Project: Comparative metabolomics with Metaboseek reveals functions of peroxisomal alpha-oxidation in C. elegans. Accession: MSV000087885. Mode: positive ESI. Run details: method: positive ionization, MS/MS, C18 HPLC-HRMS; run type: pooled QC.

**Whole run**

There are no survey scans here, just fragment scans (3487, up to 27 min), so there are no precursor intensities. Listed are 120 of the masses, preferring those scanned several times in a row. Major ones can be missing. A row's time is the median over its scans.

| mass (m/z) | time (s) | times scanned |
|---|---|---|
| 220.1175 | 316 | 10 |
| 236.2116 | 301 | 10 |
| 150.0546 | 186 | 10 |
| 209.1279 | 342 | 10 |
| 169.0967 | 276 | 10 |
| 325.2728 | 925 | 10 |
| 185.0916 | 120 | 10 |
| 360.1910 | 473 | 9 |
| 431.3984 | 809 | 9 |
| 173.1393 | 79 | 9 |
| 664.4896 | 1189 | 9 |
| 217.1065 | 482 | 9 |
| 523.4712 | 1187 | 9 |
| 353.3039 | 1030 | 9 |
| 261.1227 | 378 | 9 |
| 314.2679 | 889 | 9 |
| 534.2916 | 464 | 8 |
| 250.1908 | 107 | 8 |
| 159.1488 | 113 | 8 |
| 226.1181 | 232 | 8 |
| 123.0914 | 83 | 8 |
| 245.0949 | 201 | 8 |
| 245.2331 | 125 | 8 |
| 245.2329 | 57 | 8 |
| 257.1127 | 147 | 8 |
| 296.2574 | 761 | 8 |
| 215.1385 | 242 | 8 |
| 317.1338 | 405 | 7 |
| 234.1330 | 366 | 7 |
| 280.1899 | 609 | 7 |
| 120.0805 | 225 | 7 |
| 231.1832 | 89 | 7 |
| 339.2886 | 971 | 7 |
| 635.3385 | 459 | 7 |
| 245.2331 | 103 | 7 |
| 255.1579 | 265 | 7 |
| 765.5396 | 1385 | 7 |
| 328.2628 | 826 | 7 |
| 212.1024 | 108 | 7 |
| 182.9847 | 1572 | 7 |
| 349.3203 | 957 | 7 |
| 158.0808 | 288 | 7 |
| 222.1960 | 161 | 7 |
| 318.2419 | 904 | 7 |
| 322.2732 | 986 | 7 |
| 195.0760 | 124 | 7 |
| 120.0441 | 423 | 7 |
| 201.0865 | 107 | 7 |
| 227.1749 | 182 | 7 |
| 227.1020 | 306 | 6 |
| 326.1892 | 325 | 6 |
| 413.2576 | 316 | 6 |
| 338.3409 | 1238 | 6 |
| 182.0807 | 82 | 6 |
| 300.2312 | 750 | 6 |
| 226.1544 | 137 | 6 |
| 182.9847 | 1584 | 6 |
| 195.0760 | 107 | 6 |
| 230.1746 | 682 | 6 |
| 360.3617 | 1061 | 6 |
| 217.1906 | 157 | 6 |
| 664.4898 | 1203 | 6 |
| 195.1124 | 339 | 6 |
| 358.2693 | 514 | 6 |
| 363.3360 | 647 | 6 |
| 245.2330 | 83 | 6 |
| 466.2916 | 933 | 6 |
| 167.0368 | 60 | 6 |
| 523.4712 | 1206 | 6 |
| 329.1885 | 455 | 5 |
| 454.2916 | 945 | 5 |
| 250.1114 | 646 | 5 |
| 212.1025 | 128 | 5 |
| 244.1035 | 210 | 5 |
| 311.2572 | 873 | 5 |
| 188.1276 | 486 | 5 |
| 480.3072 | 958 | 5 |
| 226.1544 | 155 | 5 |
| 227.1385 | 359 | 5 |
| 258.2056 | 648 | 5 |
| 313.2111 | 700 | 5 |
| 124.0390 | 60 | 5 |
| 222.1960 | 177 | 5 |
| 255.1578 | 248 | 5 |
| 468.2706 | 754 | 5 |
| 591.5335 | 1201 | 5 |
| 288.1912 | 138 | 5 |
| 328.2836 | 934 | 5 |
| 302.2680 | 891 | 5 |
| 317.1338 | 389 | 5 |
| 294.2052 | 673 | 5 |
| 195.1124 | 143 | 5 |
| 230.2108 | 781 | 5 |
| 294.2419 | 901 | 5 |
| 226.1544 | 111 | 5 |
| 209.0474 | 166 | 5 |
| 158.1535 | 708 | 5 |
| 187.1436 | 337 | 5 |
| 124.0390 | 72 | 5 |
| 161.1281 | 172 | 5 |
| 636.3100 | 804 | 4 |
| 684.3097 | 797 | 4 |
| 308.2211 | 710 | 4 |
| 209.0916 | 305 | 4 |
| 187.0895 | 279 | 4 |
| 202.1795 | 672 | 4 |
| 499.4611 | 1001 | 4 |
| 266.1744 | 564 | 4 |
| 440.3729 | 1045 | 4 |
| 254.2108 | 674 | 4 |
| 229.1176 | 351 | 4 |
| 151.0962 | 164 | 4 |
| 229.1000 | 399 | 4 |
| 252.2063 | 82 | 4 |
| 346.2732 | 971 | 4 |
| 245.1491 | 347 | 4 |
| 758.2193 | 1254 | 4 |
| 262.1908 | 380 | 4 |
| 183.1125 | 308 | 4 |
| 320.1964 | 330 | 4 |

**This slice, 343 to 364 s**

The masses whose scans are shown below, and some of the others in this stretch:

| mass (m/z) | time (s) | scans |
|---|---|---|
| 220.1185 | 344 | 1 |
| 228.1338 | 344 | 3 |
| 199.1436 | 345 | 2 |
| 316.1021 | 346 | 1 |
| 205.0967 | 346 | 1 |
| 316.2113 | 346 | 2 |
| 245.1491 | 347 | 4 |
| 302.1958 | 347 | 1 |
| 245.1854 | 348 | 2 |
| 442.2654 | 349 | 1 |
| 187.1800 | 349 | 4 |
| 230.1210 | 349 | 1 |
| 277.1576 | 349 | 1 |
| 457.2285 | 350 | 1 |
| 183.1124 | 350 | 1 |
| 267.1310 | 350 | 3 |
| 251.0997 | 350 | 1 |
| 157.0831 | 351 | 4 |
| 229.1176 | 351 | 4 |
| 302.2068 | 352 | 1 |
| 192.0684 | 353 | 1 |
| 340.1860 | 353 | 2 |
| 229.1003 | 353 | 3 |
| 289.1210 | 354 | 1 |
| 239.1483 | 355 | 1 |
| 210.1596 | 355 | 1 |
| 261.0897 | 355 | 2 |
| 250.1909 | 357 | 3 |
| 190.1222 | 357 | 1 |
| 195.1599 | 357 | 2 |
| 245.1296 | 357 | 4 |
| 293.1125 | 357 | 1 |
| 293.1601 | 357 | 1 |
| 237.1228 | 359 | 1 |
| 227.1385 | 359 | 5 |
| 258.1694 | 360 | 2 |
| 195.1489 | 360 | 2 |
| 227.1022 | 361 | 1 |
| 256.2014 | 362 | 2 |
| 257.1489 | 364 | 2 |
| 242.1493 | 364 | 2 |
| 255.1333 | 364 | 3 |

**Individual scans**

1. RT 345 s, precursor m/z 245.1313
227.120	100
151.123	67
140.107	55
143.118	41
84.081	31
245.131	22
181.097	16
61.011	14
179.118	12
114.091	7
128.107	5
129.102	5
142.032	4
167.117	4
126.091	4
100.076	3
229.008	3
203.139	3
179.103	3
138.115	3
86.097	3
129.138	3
Tentative composition C11H21N2O2S+.
Peaks:
61.011 C2H5S+
84.081 C5H10N+
114.091 C6H12NO+
128.107 C7H14NO+
129.102 C6H13N2O+
140.107 C8H14NO+
143.118 C7H15N2O+
151.123 C9H15N2+
179.118 C10H15N2O+
181.097 C9H13N2O2+
227.120 C11H19N2OS+
245.131 C11H21N2O2S+ (precursor)

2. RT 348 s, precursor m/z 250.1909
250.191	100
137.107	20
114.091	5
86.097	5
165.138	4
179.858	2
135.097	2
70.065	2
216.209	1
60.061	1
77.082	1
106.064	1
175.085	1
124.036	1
C14H24N3O+; most likely C14H23N3O as [M+H]+. No structure assigned.
Peaks:
70.065 C4H8N+
86.097 C5H12N+
106.064 C7H8N+
114.091 C6H12NO+
137.107 C8H13N2+
165.138 C10H17N2+
250.191 C14H24N3O+ (precursor)

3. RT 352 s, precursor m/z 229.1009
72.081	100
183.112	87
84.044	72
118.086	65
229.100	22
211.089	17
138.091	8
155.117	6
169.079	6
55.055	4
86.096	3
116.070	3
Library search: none. No formula scored well. Precursor loses H2O to 211.089. Low-mass fragments fit 155.117 C8H15N2O+, 138.091 C8H12NO+, 118.086 C5H12NO2+, 84.044 C4H6NO+, 72.081 C4H10N+. Commonly read as 84.044 (glutamate or glutamine fragment), though other structures fit.

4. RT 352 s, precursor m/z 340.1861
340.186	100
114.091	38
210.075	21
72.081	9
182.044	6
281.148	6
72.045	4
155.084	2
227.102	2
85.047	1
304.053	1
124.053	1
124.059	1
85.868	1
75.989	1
Tentative composition C16H26N3O5+.
Peaks:
72.045 C3H6NO+
72.081 C4H10N+
114.091 C6H12NO+
182.044 C8H8NO4+
210.075 C10H12NO4+
227.102 C10H15N2O4+
281.148 C14H21N2O4+
340.186 C16H26N3O5+ (precursor)

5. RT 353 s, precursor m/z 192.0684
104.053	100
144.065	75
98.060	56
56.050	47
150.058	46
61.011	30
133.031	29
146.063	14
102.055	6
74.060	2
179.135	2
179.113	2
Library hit: N-acetyl-dl-methionine; C7H13NO3S; [M+H]+; CSCCC(NC(C)=O)C(=O)O. Could also be CCCC(=O)NC(CS)C(=O)O. Class: Organic acids and derivatives > Carboxylic acids and derivatives.
Peaks:
56.050 C3H6N+
61.011 C2H5S+
98.060 C5H8NO+
102.055 C4H8NO2+
104.053 C4H10NS+
133.031 C5H9O2S+
144.065 C6H10NO3+
146.063 C6H12NOS+
150.058 C5H12NO2S+

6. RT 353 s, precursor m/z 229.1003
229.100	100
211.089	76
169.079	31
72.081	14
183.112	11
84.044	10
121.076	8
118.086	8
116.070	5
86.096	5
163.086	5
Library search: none. Ranked ion formulas (unconfirmed): C10H17N2O2S+, score 0.80. Top candidate: [M+H]+ of C10H16N2O2S. Assuming C10H17N2O2S+: assigned ions: 211.089 C10H15N2OS+, 183.112 C9H15N2O2+, 169.079 C8H13N2S+, 163.086 C9H11N2O+, 121.076 C7H9N2+, 118.086 C5H12NO2+, 116.070 C5H10NO2+, 86.096 C5H12N+, 84.044 C4H6NO+, 72.081 C4H10N+. Precursor loses H2O to 211.089, C2H4O2 to 169.079.

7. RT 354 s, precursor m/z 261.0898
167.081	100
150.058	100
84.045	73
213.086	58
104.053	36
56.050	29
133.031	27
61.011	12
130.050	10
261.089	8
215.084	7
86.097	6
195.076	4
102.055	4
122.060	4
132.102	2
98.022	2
Neutral formula C10H16N2O4S ([M+H]+); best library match PyroGlu-Met, SMILES CSCCC(NC(=O)C1CCC(=O)N1)C(=O)O. Compound class: Carboxylic acids and derivatives.
Peaks:
84.045 C4H6NO+ (piece *C1CCC(=O)N1)
86.097 C5H12N+
102.055 C4H8NO2+
104.053 C4H10NS+
122.060 C7H8NO+
130.050 C5H8NO3+
132.102 C6H14NO2+
133.031 C5H9O2S+ (piece *C(CCSC)C(=O)O)
150.058 C5H12NO2S+ (piece *NC(CCSC)C(=O)O)
167.081 C8H11N2O2+
195.076 C9H11N2O3+
213.086 C9H13N2O4+
215.084 C9H15N2O2S+
261.089 C10H17N2O4S+ (precursor)

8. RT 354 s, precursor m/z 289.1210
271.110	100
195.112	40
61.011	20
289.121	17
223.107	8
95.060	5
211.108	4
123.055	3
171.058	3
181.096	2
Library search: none. Ranked ion formulas (unconfirmed): C12H21N2O4S+, score 0.87. Top candidate: [M+H]+ of C12H20N2O4S. Assuming C12H21N2O4S+: fragments: 271.110 C12H19N2O3S+, 223.107 C11H15N2O3+, 195.112 C10H15N2O2+, 95.060 C5H7N2+, 61.011 C2H5S+. Precursor loses H2O to 271.110.

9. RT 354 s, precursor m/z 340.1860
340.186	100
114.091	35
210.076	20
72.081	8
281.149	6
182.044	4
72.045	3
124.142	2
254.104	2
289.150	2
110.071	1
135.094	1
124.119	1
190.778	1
Tentative composition C16H26N3O5+.
Peaks:
72.045 C3H6NO+
72.081 C4H10N+
114.091 C6H12NO+
182.044 C8H8NO4+
210.076 C10H12NO4+
281.149 C14H21N2O4+
340.186 C16H26N3O5+ (precursor)

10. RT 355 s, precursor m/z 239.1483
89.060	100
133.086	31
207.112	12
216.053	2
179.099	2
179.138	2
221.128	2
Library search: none. Ranked ion formulas (unconfirmed): C10H23O6+, score 0.78. Top candidate: [M+H]+ of C10H22O6. Assuming C10H23O6+: assigned ions: 133.086 C6H13O3+, 89.060 C4H9O2+.

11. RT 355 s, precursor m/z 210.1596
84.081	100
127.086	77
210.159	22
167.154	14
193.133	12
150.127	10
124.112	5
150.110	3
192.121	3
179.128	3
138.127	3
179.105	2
C11H20N3O+; most likely C11H19N3O as [M+H]+. No structure assigned.
Peaks:
84.081 C5H10N+
124.112 C8H14N+
127.086 C6H11N2O+
150.127 C10H16N+
167.154 C10H19N2+
193.133 C11H17N2O+
210.159 C11H20N3O+ (precursor)

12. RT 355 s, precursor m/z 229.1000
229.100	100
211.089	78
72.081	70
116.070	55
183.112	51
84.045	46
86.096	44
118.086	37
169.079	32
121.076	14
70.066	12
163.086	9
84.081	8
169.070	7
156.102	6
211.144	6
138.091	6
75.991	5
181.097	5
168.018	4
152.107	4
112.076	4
Tentative composition C10H17N2O2S+. This spectrum alone may not be enough to confirm it.
Peaks:
70.066 C4H8N+
72.081 C4H10N+
84.045 C4H6NO+
84.081 C5H10N+
86.096 C5H12N+
112.076 C6H10NO+
116.070 C5H10NO2+
118.086 C5H12NO2+
121.076 C7H9N2+
138.091 C8H12NO+
152.107 C9H14NO+
156.102 C8H14NO2+
163.086 C9H11N2O+
169.079 C8H13N2S+
181.097 C9H13N2O2+
183.112 C9H15N2O2+
211.089 C10H15N2OS+
229.100 C10H17N2O2S+ (precursor)

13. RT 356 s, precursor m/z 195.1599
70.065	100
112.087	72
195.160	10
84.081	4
Tentative composition C10H19N4+.
Peaks:
70.065 C4H8N+
112.087 C5H10N3+
195.160 C10H19N4+ (precursor)

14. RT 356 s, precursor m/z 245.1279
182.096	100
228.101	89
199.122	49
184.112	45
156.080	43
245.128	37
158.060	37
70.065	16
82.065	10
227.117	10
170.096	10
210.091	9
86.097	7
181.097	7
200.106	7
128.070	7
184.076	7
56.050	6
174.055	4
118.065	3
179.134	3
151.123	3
The ion is C14H17N2O2+.
Peaks:
56.050 C3H6N+
70.065 C4H8N+
82.065 C5H8N+
86.097 C5H12N+
128.070 C6H10NO2+
156.080 C11H10N+
158.060 C10H8NO+
170.096 C12H12N+
181.097 C9H13N2O2+
182.096 C13H12N+
184.076 C12H10NO+
184.112 C13H14N+
199.122 C13H15N2+
200.106 C13H14NO+
210.091 C14H12NO+
227.117 C14H15N2O+
228.101 C14H14NO2+
245.128 C14H17N2O2+ (precursor)

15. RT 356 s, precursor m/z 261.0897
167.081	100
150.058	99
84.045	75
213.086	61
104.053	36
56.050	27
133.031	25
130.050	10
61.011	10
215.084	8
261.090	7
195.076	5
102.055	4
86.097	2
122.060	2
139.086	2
PyroGlu-Met, C10H16N2O4S, [M+H]+, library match (level 2). SMILES CSCCC(NC(=O)C1CCC(=O)N1)C(=O)O. Compound class: Organic acids and derivatives / Carboxylic acids and derivatives.
Peaks:
84.045 C4H6NO+ (piece *C1CCC(=O)N1)
86.097 C5H12N+
102.055 C4H8NO2+
104.053 C4H10NS+
122.060 C7H8NO+
130.050 C5H8NO3+
133.031 C5H9O2S+ (piece *C(CCSC)C(=O)O)
139.086 C7H11N2O+
150.058 C5H12NO2S+ (piece *NC(CCSC)C(=O)O)
167.081 C8H11N2O2+
195.076 C9H11N2O3+
213.086 C9H13N2O4+
215.084 C9H15N2O2S+
261.090 C10H17N2O4S+ (precursor)

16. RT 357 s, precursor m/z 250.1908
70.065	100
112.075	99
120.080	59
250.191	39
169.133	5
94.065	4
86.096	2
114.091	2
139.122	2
C14H24N3O+; most likely C14H23N3O as [M+H]+. No structure assigned.
Peaks:
70.065 C4H8N+
112.075 C6H10NO+
120.080 C8H10N+
169.133 C9H17N2O+
250.191 C14H24N3O+ (precursor)

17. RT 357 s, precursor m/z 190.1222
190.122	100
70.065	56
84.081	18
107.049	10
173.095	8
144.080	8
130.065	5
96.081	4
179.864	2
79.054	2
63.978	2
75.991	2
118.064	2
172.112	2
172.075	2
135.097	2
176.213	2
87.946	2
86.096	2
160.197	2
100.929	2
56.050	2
The ion is C12H16NO+.
Peaks:
70.065 C4H8N+
79.054 C6H7+
84.081 C5H10N+
96.081 C6H10N+
107.049 C7H7O+
118.064 C8H8N+
130.065 C9H8N+
144.080 C10H10N+
173.095 C12H13O+
190.122 C12H16NO+ (precursor)

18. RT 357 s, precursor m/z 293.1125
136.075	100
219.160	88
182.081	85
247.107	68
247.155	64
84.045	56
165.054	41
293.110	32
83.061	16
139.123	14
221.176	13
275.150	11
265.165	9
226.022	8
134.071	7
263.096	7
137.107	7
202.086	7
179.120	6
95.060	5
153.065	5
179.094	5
The ion is C14H17N2O5+. Likely class: Carboxylic acids and derivatives.
Chance of each structure for C14H18N2O6 [M+H-H2O]+:
alpha-Glutamyl-Tyrosine, NC(CCC(=O)O)C(=O)NC(Cc1ccc(O)cc1)C(=O)O: 0.21
Glutamyltyrosine, NC(CCC(=O)NC(Cc1ccc(O)cc1)C(=O)O)C(=O)O: 0.12
something else: 0.67
Peaks:
83.061 C4H7N2+
84.045 C4H6NO+
95.060 C5H7N2+
136.075 C8H10NO+
137.107 C8H13N2+
153.065 C7H9N2O2+
165.054 C9H9O3+
182.081 C9H12NO3+
202.086 C12H12NO2+
247.107 C13H15N2O3+
293.110 C14H17N2O5+ (precursor)

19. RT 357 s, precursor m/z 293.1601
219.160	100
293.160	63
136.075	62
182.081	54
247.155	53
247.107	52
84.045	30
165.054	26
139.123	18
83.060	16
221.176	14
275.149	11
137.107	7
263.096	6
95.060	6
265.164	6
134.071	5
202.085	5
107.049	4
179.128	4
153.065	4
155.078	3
C14H21N4O3+; most likely C14H20N4O3 as [M+H]+. No structure assigned.
Peaks:
83.060 C4H7N2+
84.045 C4H6NO+
95.060 C5H7N2+
107.049 C7H7O+
134.071 C7H8N3+
136.075 C8H10NO+
137.107 C8H13N2+
139.123 C8H15N2+
165.054 C9H9O3+
182.081 C9H12NO3+
202.085 C12H12NO2+
219.160 C12H19N4+
221.176 C12H21N4+
247.107 C13H15N2O3+
247.155 C13H19N4O+
265.164 C13H21N4O2+
275.149 C14H19N4O2+
293.160 C14H21N4O3+ (precursor)

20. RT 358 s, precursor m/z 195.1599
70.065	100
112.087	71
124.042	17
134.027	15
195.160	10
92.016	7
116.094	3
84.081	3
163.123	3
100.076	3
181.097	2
The ion is C10H19N4+.
Peaks:
70.065 C4H8N+
112.087 C5H10N3+
195.160 C10H19N4+ (precursor)

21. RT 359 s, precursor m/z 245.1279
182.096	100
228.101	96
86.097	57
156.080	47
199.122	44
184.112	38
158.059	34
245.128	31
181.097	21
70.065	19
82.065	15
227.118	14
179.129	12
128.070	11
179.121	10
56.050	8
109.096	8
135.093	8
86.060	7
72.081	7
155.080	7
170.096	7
The ion is C14H17N2O2+.
Peaks:
56.050 C3H6N+
70.065 C4H8N+
72.081 C4H10N+
82.065 C5H8N+
86.060 C4H8NO+
86.097 C5H12N+
128.070 C6H10NO2+
156.080 C11H10N+
158.059 C10H8NO+
170.096 C12H12N+
181.097 C9H13N2O2+
182.096 C13H12N+
184.112 C13H14N+
199.122 C13H15N2+
227.118 C14H15N2O+
228.101 C14H14NO2+
245.128 C14H17N2O2+ (precursor)

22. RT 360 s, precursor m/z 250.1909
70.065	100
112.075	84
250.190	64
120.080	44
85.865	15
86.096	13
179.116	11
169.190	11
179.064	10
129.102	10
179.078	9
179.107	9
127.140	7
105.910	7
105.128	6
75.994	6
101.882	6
C14H24N3O+; most likely C14H23N3O as [M+H]+. No structure assigned. A better scan would help confirm this.
Peaks:
70.065 C4H8N+
86.096 C5H12N+
112.075 C6H10NO+
120.080 C8H10N+
129.102 C6H13N2O+
250.190 C14H24N3O+ (precursor)

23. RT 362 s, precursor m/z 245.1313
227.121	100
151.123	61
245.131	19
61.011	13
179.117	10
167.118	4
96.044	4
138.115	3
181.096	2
Tentative composition C11H21N2O2S+.
Peaks:
61.011 C2H5S+
151.123 C9H15N2+
167.118 C9H15N2O+
179.117 C10H15N2O+
227.121 C11H19N2OS+
245.131 C11H21N2O2S+ (precursor)

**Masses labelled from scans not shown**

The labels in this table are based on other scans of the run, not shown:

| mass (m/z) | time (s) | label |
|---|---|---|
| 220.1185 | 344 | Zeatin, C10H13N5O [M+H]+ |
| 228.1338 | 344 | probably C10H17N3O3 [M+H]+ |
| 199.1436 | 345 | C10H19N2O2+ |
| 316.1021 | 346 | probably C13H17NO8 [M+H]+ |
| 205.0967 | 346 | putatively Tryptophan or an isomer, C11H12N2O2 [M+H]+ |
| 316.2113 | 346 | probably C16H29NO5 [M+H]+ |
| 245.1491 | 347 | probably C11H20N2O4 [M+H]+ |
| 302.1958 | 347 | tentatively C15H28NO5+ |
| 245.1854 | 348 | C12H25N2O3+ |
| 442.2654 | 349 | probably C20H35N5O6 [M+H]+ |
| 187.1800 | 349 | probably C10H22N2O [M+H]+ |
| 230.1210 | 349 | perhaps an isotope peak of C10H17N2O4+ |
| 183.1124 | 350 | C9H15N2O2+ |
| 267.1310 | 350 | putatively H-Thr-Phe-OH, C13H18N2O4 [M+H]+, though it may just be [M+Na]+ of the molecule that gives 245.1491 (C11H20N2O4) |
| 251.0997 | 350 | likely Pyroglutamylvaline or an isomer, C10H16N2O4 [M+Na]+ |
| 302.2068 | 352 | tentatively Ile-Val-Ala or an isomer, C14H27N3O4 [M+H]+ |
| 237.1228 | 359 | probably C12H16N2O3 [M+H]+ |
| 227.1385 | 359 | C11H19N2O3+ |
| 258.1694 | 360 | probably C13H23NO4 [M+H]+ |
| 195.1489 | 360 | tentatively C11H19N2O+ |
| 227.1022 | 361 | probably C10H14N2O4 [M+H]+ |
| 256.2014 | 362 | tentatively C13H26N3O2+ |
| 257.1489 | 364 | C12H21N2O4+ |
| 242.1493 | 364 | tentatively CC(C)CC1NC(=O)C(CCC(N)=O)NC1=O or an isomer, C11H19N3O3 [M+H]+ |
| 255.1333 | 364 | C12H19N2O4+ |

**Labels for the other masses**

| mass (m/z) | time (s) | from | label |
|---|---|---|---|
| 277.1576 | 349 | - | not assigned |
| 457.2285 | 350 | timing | probably [2M+H]+ of the molecule that gives 251.0997 (likely Pyroglutamylvaline or an isomer) |
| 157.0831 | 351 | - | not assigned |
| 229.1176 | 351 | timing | probably [M+H]+ of the molecule that gives 251.0997 (likely Pyroglutamylvaline or an isomer) |
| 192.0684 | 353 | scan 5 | putatively N-acetyl-dl-methionine or an isomer, C7H13NO3S [M+H]+ |
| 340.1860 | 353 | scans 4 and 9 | tentatively C16H26N3O5+ |
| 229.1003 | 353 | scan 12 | tentatively C10H17N2O2S+ |
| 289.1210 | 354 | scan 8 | not assigned |
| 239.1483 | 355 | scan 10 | not assigned |
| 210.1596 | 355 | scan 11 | probably C11H19N3O [M+H]+ |
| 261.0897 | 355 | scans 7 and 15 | putatively PyroGlu-Met, C10H16N2O4S [M+H]+ |
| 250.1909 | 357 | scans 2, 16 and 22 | probably C14H23N3O [M+H]+ |
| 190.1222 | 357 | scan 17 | C12H16NO+ |
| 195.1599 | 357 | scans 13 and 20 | tentatively C10H19N4+ |
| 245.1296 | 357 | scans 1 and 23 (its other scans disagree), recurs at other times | tentatively C11H21N2O2S+ (perhaps background, or a peak's tail) |
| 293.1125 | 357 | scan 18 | C14H17N2O5+ |
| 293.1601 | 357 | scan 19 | probably C14H20N4O3 [M+H]+ |

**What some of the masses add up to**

- At 350 s, 3 masses probably come from one molecule, likely Pyroglutamylvaline or an isomer (C10H16N2O4): 251.0997 [M+Na]+, 229.1176 [M+H]+ and 457.2285 [2M+H]+.